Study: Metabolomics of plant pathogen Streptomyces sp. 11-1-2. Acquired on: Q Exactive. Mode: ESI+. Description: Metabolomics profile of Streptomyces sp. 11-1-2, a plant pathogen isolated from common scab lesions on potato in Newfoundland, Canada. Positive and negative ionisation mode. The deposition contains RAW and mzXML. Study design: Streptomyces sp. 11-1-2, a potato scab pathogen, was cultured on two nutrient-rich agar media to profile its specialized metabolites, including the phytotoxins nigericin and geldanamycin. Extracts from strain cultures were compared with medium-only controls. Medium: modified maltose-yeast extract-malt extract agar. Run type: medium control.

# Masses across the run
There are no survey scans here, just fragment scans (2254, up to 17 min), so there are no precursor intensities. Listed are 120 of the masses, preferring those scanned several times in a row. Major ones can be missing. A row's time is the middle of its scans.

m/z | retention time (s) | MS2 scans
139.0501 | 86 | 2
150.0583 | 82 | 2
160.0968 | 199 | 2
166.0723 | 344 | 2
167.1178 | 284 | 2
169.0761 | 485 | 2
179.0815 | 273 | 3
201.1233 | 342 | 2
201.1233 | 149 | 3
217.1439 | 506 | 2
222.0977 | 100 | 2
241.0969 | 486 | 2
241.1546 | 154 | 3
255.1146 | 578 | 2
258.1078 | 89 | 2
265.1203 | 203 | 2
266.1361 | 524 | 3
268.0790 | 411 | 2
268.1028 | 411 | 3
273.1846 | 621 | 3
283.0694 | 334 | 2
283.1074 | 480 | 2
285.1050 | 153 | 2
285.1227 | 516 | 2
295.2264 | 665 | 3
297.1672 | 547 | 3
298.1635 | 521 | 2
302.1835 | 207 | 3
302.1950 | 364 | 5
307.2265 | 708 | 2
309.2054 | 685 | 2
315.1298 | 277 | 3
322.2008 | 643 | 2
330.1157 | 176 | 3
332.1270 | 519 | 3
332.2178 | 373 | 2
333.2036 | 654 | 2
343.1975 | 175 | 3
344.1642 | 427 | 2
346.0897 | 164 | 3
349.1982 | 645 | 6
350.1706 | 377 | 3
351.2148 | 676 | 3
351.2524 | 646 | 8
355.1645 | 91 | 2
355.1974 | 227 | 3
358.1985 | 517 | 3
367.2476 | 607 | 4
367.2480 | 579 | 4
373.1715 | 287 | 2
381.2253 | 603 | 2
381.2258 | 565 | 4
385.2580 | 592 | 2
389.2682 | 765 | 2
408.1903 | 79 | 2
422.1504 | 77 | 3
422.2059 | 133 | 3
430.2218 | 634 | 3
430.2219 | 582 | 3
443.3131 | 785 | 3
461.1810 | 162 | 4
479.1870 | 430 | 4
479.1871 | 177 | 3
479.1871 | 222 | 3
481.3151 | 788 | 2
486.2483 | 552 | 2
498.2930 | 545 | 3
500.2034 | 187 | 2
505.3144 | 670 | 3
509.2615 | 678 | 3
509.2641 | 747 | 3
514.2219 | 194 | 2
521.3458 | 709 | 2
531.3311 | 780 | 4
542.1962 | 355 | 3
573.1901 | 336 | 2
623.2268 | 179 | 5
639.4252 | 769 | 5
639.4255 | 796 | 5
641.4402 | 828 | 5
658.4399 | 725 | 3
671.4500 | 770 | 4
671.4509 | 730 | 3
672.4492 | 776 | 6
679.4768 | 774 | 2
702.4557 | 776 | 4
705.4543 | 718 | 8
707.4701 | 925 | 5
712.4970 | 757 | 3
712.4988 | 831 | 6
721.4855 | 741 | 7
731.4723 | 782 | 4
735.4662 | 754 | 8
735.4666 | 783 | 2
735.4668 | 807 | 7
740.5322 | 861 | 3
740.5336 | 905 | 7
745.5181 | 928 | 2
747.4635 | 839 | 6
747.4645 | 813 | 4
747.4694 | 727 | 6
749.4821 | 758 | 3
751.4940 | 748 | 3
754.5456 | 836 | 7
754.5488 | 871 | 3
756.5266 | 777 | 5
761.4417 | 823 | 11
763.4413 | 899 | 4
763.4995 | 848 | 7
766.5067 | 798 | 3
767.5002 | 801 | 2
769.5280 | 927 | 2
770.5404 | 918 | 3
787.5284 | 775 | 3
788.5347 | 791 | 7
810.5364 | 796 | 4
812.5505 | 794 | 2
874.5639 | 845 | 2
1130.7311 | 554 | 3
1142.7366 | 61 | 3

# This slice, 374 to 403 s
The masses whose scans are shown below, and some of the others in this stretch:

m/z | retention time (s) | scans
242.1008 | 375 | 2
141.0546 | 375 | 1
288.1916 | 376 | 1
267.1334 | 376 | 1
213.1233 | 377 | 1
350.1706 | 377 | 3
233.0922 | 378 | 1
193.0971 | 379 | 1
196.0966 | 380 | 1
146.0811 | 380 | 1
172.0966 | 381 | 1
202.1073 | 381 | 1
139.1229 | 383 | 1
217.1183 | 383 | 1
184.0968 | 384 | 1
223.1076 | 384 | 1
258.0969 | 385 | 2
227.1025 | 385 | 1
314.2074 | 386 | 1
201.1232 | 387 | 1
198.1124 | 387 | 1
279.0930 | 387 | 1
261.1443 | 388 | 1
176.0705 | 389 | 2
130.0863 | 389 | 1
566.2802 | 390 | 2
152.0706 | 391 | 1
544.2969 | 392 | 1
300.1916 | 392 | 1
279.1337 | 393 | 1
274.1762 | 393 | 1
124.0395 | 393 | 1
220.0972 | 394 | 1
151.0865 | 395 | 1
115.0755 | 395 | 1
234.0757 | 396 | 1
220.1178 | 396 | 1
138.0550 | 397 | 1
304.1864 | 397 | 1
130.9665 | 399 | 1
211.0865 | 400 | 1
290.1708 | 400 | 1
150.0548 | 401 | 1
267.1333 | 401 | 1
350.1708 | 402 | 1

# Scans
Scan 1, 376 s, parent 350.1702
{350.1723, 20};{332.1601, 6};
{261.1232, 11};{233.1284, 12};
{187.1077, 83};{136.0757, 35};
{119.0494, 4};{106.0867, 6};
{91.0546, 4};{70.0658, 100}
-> Tentatively Tyr-Pro-Ala, CC(NC(=O)C1CCCN1C(=O)C(N)Cc1ccc(O)cc1)C(=O)O or a related isomer (C17H23N3O5, [M+H]+).
Annotated peaks:
350.1723 = C17H24N3O5+ precursor
332.1601 = C17H22N3O4+
261.1232 = C14H17N2O3+
233.1284 = C13H17N2O2+
187.1077 = C8H15N2O3+
136.0757 = C8H10NO+
119.0494 = C8H7O+
106.0867 = C4H12NO2+
91.0546 = C7H7+
70.0658 = C4H8N+

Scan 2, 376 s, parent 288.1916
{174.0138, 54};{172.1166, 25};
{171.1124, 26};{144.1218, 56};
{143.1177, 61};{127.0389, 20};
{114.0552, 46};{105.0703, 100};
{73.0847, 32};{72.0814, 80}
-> Likely formula C13H25N3O4 ([M+H]+, ion C13H26N3O4+).
Annotated peaks:
171.1124 = C8H15N2O2+
143.1177 = C7H15N2O+
127.0389 = C6H7O3+
114.0552 = C5H8NO2+
105.0703 = C8H9+
72.0814 = C4H10N+

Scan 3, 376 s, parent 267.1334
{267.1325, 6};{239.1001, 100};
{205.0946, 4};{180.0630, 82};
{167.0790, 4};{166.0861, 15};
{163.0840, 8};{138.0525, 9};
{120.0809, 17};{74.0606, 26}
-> Ion formula C13H19N2O4+; adduct and structure open. Much of the strong signal is not assigned to this ion.

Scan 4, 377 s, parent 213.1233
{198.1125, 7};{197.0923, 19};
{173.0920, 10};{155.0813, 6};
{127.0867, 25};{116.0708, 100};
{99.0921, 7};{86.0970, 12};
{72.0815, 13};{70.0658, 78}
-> Likely formula C10H16N2O3 ([M+H]+, ion C10H17N2O3+).
Annotated peaks:
197.0923 = C9H13N2O3+
173.0920 = C7H13N2O3+
155.0813 = C7H11N2O2+
127.0867 = C6H11N2O+
116.0708 = C5H10NO2+
99.0921 = C5H11N2+
86.0970 = C5H12N+
72.0815 = C4H10N+
70.0658 = C4H8N+
Possible structures for C10H16N2O3 [M+H]+ (probability):
Pro-Pro, O=C(O)C1CCCN1C(=O)C1CCCN1 (0.28)
none of these (0.72)

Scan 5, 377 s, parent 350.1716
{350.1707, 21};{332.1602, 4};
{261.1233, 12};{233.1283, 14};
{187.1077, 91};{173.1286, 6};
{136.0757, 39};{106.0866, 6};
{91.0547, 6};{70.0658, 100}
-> Tentatively Tyr-Pro-Ala, CC(NC(=O)C1CCCN1C(=O)C(N)Cc1ccc(O)cc1)C(=O)O or a related isomer (C17H23N3O5, [M+H]+).
Annotated peaks:
350.1707 = C17H24N3O5+ precursor
261.1233 = C14H17N2O3+
233.1283 = C13H17N2O2+
187.1077 = C8H15N2O3+
173.1286 = C8H17N2O2+
136.0757 = C8H10NO+
106.0866 = C4H12NO2+
91.0547 = C7H7+
70.0658 = C4H8N+

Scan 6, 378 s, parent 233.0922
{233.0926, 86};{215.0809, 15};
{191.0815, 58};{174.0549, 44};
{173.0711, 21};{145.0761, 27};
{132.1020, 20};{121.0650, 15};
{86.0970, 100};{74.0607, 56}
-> Ion formula C12H13N2O3+; adduct and structure open.
Annotated peaks:
233.0926 = C12H13N2O3+ precursor
215.0809 = C12H11N2O2+
191.0815 = C10H11N2O2+
174.0549 = C10H8NO2+
173.0711 = C10H9N2O+
145.0761 = C9H9N2+
121.0650 = C8H9O+
74.0607 = C3H8NO+

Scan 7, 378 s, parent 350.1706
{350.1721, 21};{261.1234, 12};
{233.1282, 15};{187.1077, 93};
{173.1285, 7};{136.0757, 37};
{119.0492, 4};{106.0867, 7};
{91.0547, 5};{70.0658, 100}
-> Tentatively Tyr-Pro-Ala, CC(NC(=O)C1CCCN1C(=O)C(N)Cc1ccc(O)cc1)C(=O)O or a related isomer (C17H23N3O5, [M+H]+).
Annotated peaks:
350.1721 = C17H24N3O5+ precursor
261.1234 = C14H17N2O3+
233.1282 = C13H17N2O2+
187.1077 = C8H15N2O3+
173.1285 = C8H17N2O2+
136.0757 = C8H10NO+
119.0492 = C8H7O+
106.0867 = C4H12NO2+
91.0547 = C7H7+
70.0658 = C4H8N+

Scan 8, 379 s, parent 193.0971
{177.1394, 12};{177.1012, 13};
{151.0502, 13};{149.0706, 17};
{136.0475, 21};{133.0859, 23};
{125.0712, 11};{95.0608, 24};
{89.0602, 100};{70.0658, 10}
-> Tentative composition C10H13N2O2+.
Annotated peaks:
151.0502 = C7H7N2O2+
149.0706 = C8H9N2O+
125.0712 = C6H9N2O+
95.0608 = C5H7N2+
70.0658 = C4H8N+

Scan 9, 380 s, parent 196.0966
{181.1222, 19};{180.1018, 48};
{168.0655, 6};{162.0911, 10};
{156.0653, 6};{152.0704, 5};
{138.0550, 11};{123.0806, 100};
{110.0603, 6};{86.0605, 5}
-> Ion formula C10H14NO3+; adduct and structure open.
Annotated peaks:
168.0655 = C8H10NO3+
156.0653 = C7H10NO3+
152.0704 = C8H10NO2+
138.0550 = C7H8NO2+
123.0806 = C8H11O+
110.0603 = C6H8NO+
86.0605 = C4H8NO+

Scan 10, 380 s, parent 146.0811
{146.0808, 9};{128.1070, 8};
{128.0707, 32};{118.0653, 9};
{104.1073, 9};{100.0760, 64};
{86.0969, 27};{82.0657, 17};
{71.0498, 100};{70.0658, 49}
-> Likely formula C6H11NO3 ([M+H]+, ion C6H12NO3+).
Annotated peaks:
146.0808 = C6H12NO3+ precursor
128.0707 = C6H10NO2+
100.0760 = C5H10NO+
82.0657 = C5H8N+
71.0498 = C4H7O+
70.0658 = C4H8N+

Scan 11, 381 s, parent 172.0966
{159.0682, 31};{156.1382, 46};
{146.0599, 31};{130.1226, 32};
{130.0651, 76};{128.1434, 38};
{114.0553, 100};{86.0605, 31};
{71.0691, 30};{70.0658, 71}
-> Tentative composition C8H14NO3+. This ion alone may not settle the call.

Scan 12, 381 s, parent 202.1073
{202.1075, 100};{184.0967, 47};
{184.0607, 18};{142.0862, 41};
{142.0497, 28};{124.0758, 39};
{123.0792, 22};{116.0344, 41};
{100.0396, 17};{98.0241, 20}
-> Ion formula C9H16NO4+; adduct and structure open.
Annotated peaks:
202.1075 = C9H16NO4+ precursor
184.0967 = C9H14NO3+
142.0862 = C7H12NO2+
142.0497 = C6H8NO3+
124.0758 = C7H10NO+
116.0344 = C4H6NO3+
100.0396 = C4H6NO2+
98.0241 = C4H4NO2+

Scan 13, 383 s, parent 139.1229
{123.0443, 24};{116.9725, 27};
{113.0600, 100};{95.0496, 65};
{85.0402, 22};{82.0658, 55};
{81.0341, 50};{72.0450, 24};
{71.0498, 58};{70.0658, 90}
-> Tentative composition C8H15N2+. Much of the strong signal is not assigned to this ion.

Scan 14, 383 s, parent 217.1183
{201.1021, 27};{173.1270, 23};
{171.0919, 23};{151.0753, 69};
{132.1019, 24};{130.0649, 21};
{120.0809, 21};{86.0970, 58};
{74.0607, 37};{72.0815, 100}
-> Likely formula C9H16N2O4 ([M+H]+, ion C9H17N2O4+).
Annotated peaks:
132.1019 = C6H14NO2+
120.0809 = C8H10N+
86.0970 = C5H12N+
74.0607 = C3H8NO+
72.0815 = C4H10N+

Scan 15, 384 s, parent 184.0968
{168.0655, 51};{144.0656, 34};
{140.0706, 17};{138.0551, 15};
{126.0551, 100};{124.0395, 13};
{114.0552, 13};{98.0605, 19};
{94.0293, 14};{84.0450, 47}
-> Ion formula C9H14NO3+; adduct and structure open.
Annotated peaks:
168.0655 = C8H10NO3+
144.0656 = C6H10NO3+
140.0706 = C7H10NO2+
138.0551 = C7H8NO2+
126.0551 = C6H8NO2+
124.0395 = C6H6NO2+
114.0552 = C5H8NO2+
98.0605 = C5H8NO+
94.0293 = C5H4NO+
84.0450 = C4H6NO+

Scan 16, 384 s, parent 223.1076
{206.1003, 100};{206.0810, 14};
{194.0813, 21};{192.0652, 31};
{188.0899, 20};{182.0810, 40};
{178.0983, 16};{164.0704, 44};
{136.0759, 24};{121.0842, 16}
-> Tentative composition C11H15N2O3+.
Annotated peaks:
206.0810 = C11H12NO3+
194.0813 = C10H12NO3+
192.0652 = C10H10NO3+
182.0810 = C9H12NO3+
164.0704 = C9H10NO2+
136.0759 = C8H10NO+

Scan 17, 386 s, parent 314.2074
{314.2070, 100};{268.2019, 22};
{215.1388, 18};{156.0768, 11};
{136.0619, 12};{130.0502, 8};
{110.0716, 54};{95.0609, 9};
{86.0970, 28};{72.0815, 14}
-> Ion formula C15H28N3O4+; adduct and structure open.
Annotated peaks:
314.2070 = C15H28N3O4+ precursor
268.2019 = C14H26N3O2+
215.1388 = C10H19N2O3+
156.0768 = C6H10N3O2+
130.0502 = C5H8NO3+
110.0716 = C5H8N3+
95.0609 = C5H7N2+
86.0970 = C5H12N+
72.0815 = C4H10N+

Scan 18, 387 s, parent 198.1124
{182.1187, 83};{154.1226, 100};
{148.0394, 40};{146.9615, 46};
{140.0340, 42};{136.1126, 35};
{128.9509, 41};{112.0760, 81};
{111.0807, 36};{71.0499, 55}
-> Ion formula C10H16NO3+; adduct and structure open.
Annotated peaks:
154.1226 = C9H16NO+
140.0340 = C6H6NO3+
136.1126 = C9H14N+
112.0760 = C6H10NO+
111.0807 = C7H11O+
71.0499 = C4H7O+

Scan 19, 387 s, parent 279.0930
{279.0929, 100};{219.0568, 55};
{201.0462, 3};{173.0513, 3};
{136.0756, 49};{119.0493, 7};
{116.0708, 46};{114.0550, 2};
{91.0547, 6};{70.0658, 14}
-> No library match. Tentative formulas, best first: C14H13F2N2O2+, score 0.18.

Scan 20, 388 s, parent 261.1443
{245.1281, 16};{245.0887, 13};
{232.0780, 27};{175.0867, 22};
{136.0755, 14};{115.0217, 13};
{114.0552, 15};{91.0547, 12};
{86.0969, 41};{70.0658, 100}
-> Likely formula C11H20N2O5 ([M+H]+, ion C11H21N2O5+).
Annotated peaks:
175.0867 = C10H11N2O+
136.0755 = C8H10NO+
114.0552 = C5H8NO2+
91.0547 = C7H7+
86.0969 = C5H12N+
70.0658 = C4H8N+

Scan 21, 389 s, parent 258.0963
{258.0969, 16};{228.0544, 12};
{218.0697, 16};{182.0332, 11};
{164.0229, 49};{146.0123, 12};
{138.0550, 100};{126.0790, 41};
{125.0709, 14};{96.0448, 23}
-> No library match. No formula scored well. Mass differences fit C6H10O5 to 96.0448. Fragments with one fitting formula: 138.0550 C7H8NO2+, 125.0709 C6H9N2O+, 96.0448 C5H6NO+.

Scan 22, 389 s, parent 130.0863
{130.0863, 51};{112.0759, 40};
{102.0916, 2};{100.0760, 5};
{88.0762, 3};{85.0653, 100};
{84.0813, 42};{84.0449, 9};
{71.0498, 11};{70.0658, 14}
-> Likely formula C6H11NO2 ([M+H]+, ion C6H12NO2+).
Annotated peaks:
130.0863 = C6H12NO2+ precursor
112.0759 = C6H10NO+
100.0760 = C5H10NO+
85.0653 = C5H9O+
84.0813 = C5H10N+
84.0449 = C4H6NO+
71.0498 = C4H7O+
70.0658 = C4H8N+

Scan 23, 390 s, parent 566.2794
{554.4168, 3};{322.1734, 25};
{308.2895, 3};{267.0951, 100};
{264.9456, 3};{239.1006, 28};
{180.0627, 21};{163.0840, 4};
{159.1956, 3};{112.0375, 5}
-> Likely formula C24H41N5O9 ([M+Na]+, ion C24H41N5NaO9+). This ion alone may not settle the call.
Annotated peaks:
267.0951 = C10H16N2NaO5+
239.1006 = C9H16N2NaO4+
112.0375 = C3H7NNaO2+

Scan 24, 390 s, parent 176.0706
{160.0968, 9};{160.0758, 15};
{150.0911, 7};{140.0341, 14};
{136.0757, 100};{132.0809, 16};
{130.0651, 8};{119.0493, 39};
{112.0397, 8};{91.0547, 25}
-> Ion formula C10H10NO2+; adduct and structure open.
Annotated peaks:
132.0809 = C9H10N+
130.0651 = C9H8N+
119.0493 = C8H7O+
112.0397 = C5H6NO2+
91.0547 = C7H7+

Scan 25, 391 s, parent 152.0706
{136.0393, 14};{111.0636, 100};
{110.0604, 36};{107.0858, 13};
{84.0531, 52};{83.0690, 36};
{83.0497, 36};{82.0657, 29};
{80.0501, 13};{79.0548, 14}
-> Ion formula C8H10NO2+; adduct and structure open. Much of the strong signal is not assigned to this ion.

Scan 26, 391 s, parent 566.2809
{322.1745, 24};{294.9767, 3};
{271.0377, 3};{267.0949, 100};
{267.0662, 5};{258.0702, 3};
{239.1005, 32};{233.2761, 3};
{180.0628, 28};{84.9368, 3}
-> Likely formula C24H41N5O9 ([M+Na]+, ion C24H41N5NaO9+). This ion alone may not settle the call.
Annotated peaks:
322.1745 = C14H25N3NaO4+
267.0949 = C10H16N2NaO5+
239.1005 = C9H16N2NaO4+
180.0628 = C7H11NNaO3+

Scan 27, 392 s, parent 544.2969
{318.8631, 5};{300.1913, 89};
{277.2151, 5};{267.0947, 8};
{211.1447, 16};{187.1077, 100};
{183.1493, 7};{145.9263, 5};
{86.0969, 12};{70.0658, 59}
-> Appears at about the same time as scan 23, and the two masses fit one molecule, C24H41N5O9, as [M+Na]+ there and [M+H]+ here. The ion is then C24H42N5O9+.
Annotated peaks:
300.1913 = C14H26N3O4+
267.0947 = C7H15N4O7+
211.1447 = C11H19N2O2+
187.1077 = C8H15N2O3+
183.1493 = C10H19N2O+
86.0969 = C5H12N+
70.0658 = C4H8N+

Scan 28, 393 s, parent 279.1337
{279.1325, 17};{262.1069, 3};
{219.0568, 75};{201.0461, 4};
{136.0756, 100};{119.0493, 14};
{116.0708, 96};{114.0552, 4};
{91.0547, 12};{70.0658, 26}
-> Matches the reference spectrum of tyrosyl-proline. Formula C14H18N2O4, ion [M+H]+, structure c1cc(CC(N)C(=O)N2CCCC2C(=O)O)ccc1O.
Annotated peaks:
279.1325 = C14H19N2O4+ precursor
262.1069 = C14H16NO4+
136.0756 = C8H10NO+ tyrosine immonium
119.0493 = C8H7O+
116.0708 = C5H10NO2+ (piece *N1CCCC1C(=O)O)
114.0552 = C5H8NO2+ (piece *N1CCCC1C(=O)O)
91.0547 = C7H7+ benzyl/tropylium
70.0658 = C4H8N+ pyrrolinium (proline/pyrrolidine immonium)

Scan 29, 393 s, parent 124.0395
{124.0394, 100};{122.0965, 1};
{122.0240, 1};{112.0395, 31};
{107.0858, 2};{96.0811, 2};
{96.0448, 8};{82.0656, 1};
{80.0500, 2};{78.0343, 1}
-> Ion formula C6H6NO2+; adduct and structure open.
Annotated peaks:
124.0394 = C6H6NO2+ precursor
96.0448 = C5H6NO+
80.0500 = C5H6N+
Possible structures for C6H5NO2 [M+H]+ (probability):
5-hydroxypyridine-2-carbaldehyde, O=Cc1ccc(O)cn1 (0.10)
3-hydroxypyridine-2-carbaldehyde, O=Cc1ncccc1O (0.04)
4-oxo-1H-pyridine-2-carbaldehyde, O=Cc1cc(=O)cc[nH]1 (0.04)
[1,3]dioxolo[4,5-b]pyridine, c1cnc2c(c1)OCO2 (0.04)
none of these (0.78)

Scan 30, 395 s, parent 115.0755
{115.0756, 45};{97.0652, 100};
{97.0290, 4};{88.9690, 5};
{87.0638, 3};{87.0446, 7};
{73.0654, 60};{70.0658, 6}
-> Likely formula C6H10O2 ([M+H]+, ion C6H11O2+).
Annotated peaks:
115.0756 = C6H11O2+ precursor
97.0652 = C6H9O+
87.0446 = C4H7O2+
73.0654 = C4H9O+
Possible structures for C6H10O2 [M+H]+ (probability):
5-Hexanolide, CC1CCCC(=O)O1 (0.18)
3-hexenoic acid, CCC=CCC(=O)O (0.08)
Hexane-2,5-dione, CC(=O)CCC(C)=O (0.04)
4-ethyl-4-methyloxetan-2-one, CCC1(C)CC(=O)O1 (0.03)
Gamma-Caprolactone, CCC1CCC(=O)O1 (0.03)
none of these (0.64)

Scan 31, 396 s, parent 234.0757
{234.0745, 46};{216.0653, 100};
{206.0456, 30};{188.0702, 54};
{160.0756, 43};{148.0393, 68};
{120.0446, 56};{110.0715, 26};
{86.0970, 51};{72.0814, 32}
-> Tentative composition C12H12NO4+. This spectrum alone may not be enough to confirm it.
Annotated peaks:
234.0745 = C12H12NO4+ precursor
216.0653 = C12H10NO3+
206.0456 = C10H8NO4+
188.0702 = C11H10NO2+
160.0756 = C10H10NO+
148.0393 = C8H6NO2+
120.0446 = C7H6NO+

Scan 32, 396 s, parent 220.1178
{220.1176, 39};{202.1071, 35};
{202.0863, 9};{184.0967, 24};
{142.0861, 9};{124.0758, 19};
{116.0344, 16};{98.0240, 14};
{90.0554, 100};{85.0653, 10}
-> [M+H]+, C9H17NO5, CC(C)(CO)C(O)C(=O)NCCC(=O)O, pantothenic acid [level 2].
Annotated peaks:
220.1176 = C9H18NO5+ precursor
202.1071 = C9H16NO4+
184.0967 = C9H14NO3+
142.0861 = C7H12NO2+
124.0758 = C7H10NO+
116.0344 = C4H6NO3+ (piece *C(=O)NCCC(=O)O)
98.0240 = C4H4NO2+
90.0554 = C3H8NO2+
85.0653 = C5H9O+

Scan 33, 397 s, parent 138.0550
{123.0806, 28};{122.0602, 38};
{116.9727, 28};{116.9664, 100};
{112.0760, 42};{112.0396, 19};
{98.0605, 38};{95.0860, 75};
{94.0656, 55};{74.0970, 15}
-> Tentative composition C7H8NO2+. Much of the strong signal is not assigned to this ion.

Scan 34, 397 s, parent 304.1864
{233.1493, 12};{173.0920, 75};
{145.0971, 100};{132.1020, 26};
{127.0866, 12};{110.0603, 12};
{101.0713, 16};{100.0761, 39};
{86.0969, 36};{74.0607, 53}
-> Likely formula C13H25N3O5 ([M+H]+, ion C13H26N3O5+).
Annotated peaks:
233.1493 = C10H21N2O4+
173.0920 = C7H13N2O3+
145.0971 = C6H13N2O2+
132.1020 = C6H14NO2+
127.0866 = C6H11N2O+
110.0603 = C6H8NO+
101.0713 = C4H9N2O+
100.0761 = C5H10NO+
86.0969 = C5H12N+
74.0607 = C3H8NO+
Possible structures for C13H25N3O5 [M+H]+ (probability):
Ala-Thr-Leu, CC(C)CC(NC(=O)C(NC(=O)C(C)N)C(C)O)C(=O)O (0.11)
Thr-Ala-Leu, CC(C)CC(NC(=O)C(C)NC(=O)C(N)C(C)O)C(=O)O (0.06)
Ala-Thr-Ile, CCC(C)C(NC(=O)C(NC(=O)C(C)N)C(C)O)C(=O)O (0.04)
none of these (0.79)

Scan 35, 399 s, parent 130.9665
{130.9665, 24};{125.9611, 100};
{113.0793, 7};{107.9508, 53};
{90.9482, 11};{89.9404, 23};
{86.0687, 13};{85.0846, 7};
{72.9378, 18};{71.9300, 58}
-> Likely inorganic or metal-containing ion.

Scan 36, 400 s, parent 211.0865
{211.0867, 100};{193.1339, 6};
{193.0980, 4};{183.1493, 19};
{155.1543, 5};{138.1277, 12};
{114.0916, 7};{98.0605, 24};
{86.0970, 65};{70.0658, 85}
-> Tentative composition C13H11N2O+. This spectrum alone may not be enough to confirm it.

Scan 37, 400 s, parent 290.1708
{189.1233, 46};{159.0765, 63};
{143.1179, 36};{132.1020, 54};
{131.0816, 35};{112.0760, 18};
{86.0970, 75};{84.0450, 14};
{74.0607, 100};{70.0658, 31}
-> Likely formula C12H23N3O5 ([M+H]+, ion C12H24N3O5+).
Annotated peaks:
189.1233 = C8H17N2O3+
159.0765 = C6H11N2O3+
143.1179 = C7H15N2O+
132.1020 = C6H14NO2+
131.0816 = C5H11N2O2+
112.0760 = C6H10NO+
86.0970 = C5H12N+
84.0450 = C4H6NO+
74.0607 = C3H8NO+
70.0658 = C4H8N+
Possible structures for C12H23N3O5 [M+H]+ (probability):
Thr-Gly-Leu, CC(C)CC(NC(=O)CNC(=O)C(N)C(C)O)C(=O)O (0.29)
Thr-Gly-Ile, CCC(C)C(NC(=O)CNC(=O)C(N)C(C)O)C(=O)O (0.13)
none of these (0.58)

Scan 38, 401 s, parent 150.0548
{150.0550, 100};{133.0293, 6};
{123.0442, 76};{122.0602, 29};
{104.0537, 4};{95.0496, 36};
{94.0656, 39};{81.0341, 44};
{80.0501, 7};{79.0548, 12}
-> Ion formula C8H8NO2+; adduct and structure open.
Annotated peaks:
150.0550 = C8H8NO2+ precursor
133.0293 = C8H5O2+
123.0442 = C7H7O2+
122.0602 = C7H8NO+
95.0496 = C6H7O+
94.0656 = C6H8N+
81.0341 = C5H5O+
80.0501 = C5H6N+
79.0548 = C6H7+

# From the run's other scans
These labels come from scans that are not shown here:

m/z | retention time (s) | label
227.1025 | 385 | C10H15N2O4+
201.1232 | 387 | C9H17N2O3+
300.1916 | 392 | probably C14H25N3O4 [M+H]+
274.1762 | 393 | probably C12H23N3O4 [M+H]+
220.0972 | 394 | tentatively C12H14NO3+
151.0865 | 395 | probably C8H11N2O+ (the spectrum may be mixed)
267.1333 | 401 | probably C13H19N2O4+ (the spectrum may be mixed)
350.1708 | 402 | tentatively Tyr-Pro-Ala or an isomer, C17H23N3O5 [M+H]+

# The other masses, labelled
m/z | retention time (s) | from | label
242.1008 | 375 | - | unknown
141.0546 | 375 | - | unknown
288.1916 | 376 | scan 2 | probably C13H25N3O4 [M+H]+
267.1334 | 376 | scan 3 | probably C13H19N2O4+ (the spectrum may be mixed)
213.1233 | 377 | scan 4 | probably C10H16N2O3 [M+H]+
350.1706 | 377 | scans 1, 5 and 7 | tentatively Tyr-Pro-Ala or an isomer, C17H23N3O5 [M+H]+
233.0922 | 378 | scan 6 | C12H13N2O3+
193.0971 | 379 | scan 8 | tentatively C10H13N2O2+
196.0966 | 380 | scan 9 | C10H14NO3+
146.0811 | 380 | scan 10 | probably C6H11NO3 [M+H]+
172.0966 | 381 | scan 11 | tentatively C8H14NO3+
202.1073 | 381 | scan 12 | C9H16NO4+
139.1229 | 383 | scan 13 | tentatively C8H15N2+ (the spectrum may be mixed)
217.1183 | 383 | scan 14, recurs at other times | probably C9H16N2O4 [M+H]+ (perhaps background, or a peak's tail)
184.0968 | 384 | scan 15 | C9H14NO3+
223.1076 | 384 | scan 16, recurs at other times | tentatively C11H15N2O3+ (perhaps background, or a peak's tail)
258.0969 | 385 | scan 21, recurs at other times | unknown (perhaps background, or a peak's tail)
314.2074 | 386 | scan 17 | C15H28N3O4+
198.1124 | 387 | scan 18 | C10H16NO3+
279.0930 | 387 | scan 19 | unknown
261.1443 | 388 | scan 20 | probably C11H20N2O5 [M+H]+
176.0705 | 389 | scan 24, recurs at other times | C10H10NO2+ (perhaps background, or a peak's tail)
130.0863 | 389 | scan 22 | probably C6H11NO2 [M+H]+
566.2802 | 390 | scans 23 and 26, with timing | probably [M+Na]+ of the molecule that gives 544.2969 (C24H41N5O9)
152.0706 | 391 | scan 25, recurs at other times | probably C8H10NO2+ (the spectrum may be mixed) (perhaps background, or a peak's tail)
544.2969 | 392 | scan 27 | probably C24H41N5O9 [M+H]+
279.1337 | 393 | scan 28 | putatively tyrosyl-proline, C14H18N2O4 [M+H]+
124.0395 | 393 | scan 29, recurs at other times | C6H6NO2+ (perhaps background, or a peak's tail)
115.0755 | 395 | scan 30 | probably C6H10O2 [M+H]+
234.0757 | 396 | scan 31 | tentatively C12H12NO4+
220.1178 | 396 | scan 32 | putatively pantothenic acid, C9H17NO5 [M+H]+
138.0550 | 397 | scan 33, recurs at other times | tentatively C7H8NO2+ (the spectrum may be mixed) (perhaps background, or a peak's tail)
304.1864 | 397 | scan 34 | probably C13H25N3O5 [M+H]+
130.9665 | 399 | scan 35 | probably an inorganic or metal-containing ion
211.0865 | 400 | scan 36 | tentatively C13H11N2O+
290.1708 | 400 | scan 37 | probably C12H23N3O5 [M+H]+
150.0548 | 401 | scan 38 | C8H8NO2+

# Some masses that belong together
- At 392 s, 2 masses probably come from one molecule, C24H41N5O9: 544.2969 [M+H]+ and 566.2802 [M+Na]+.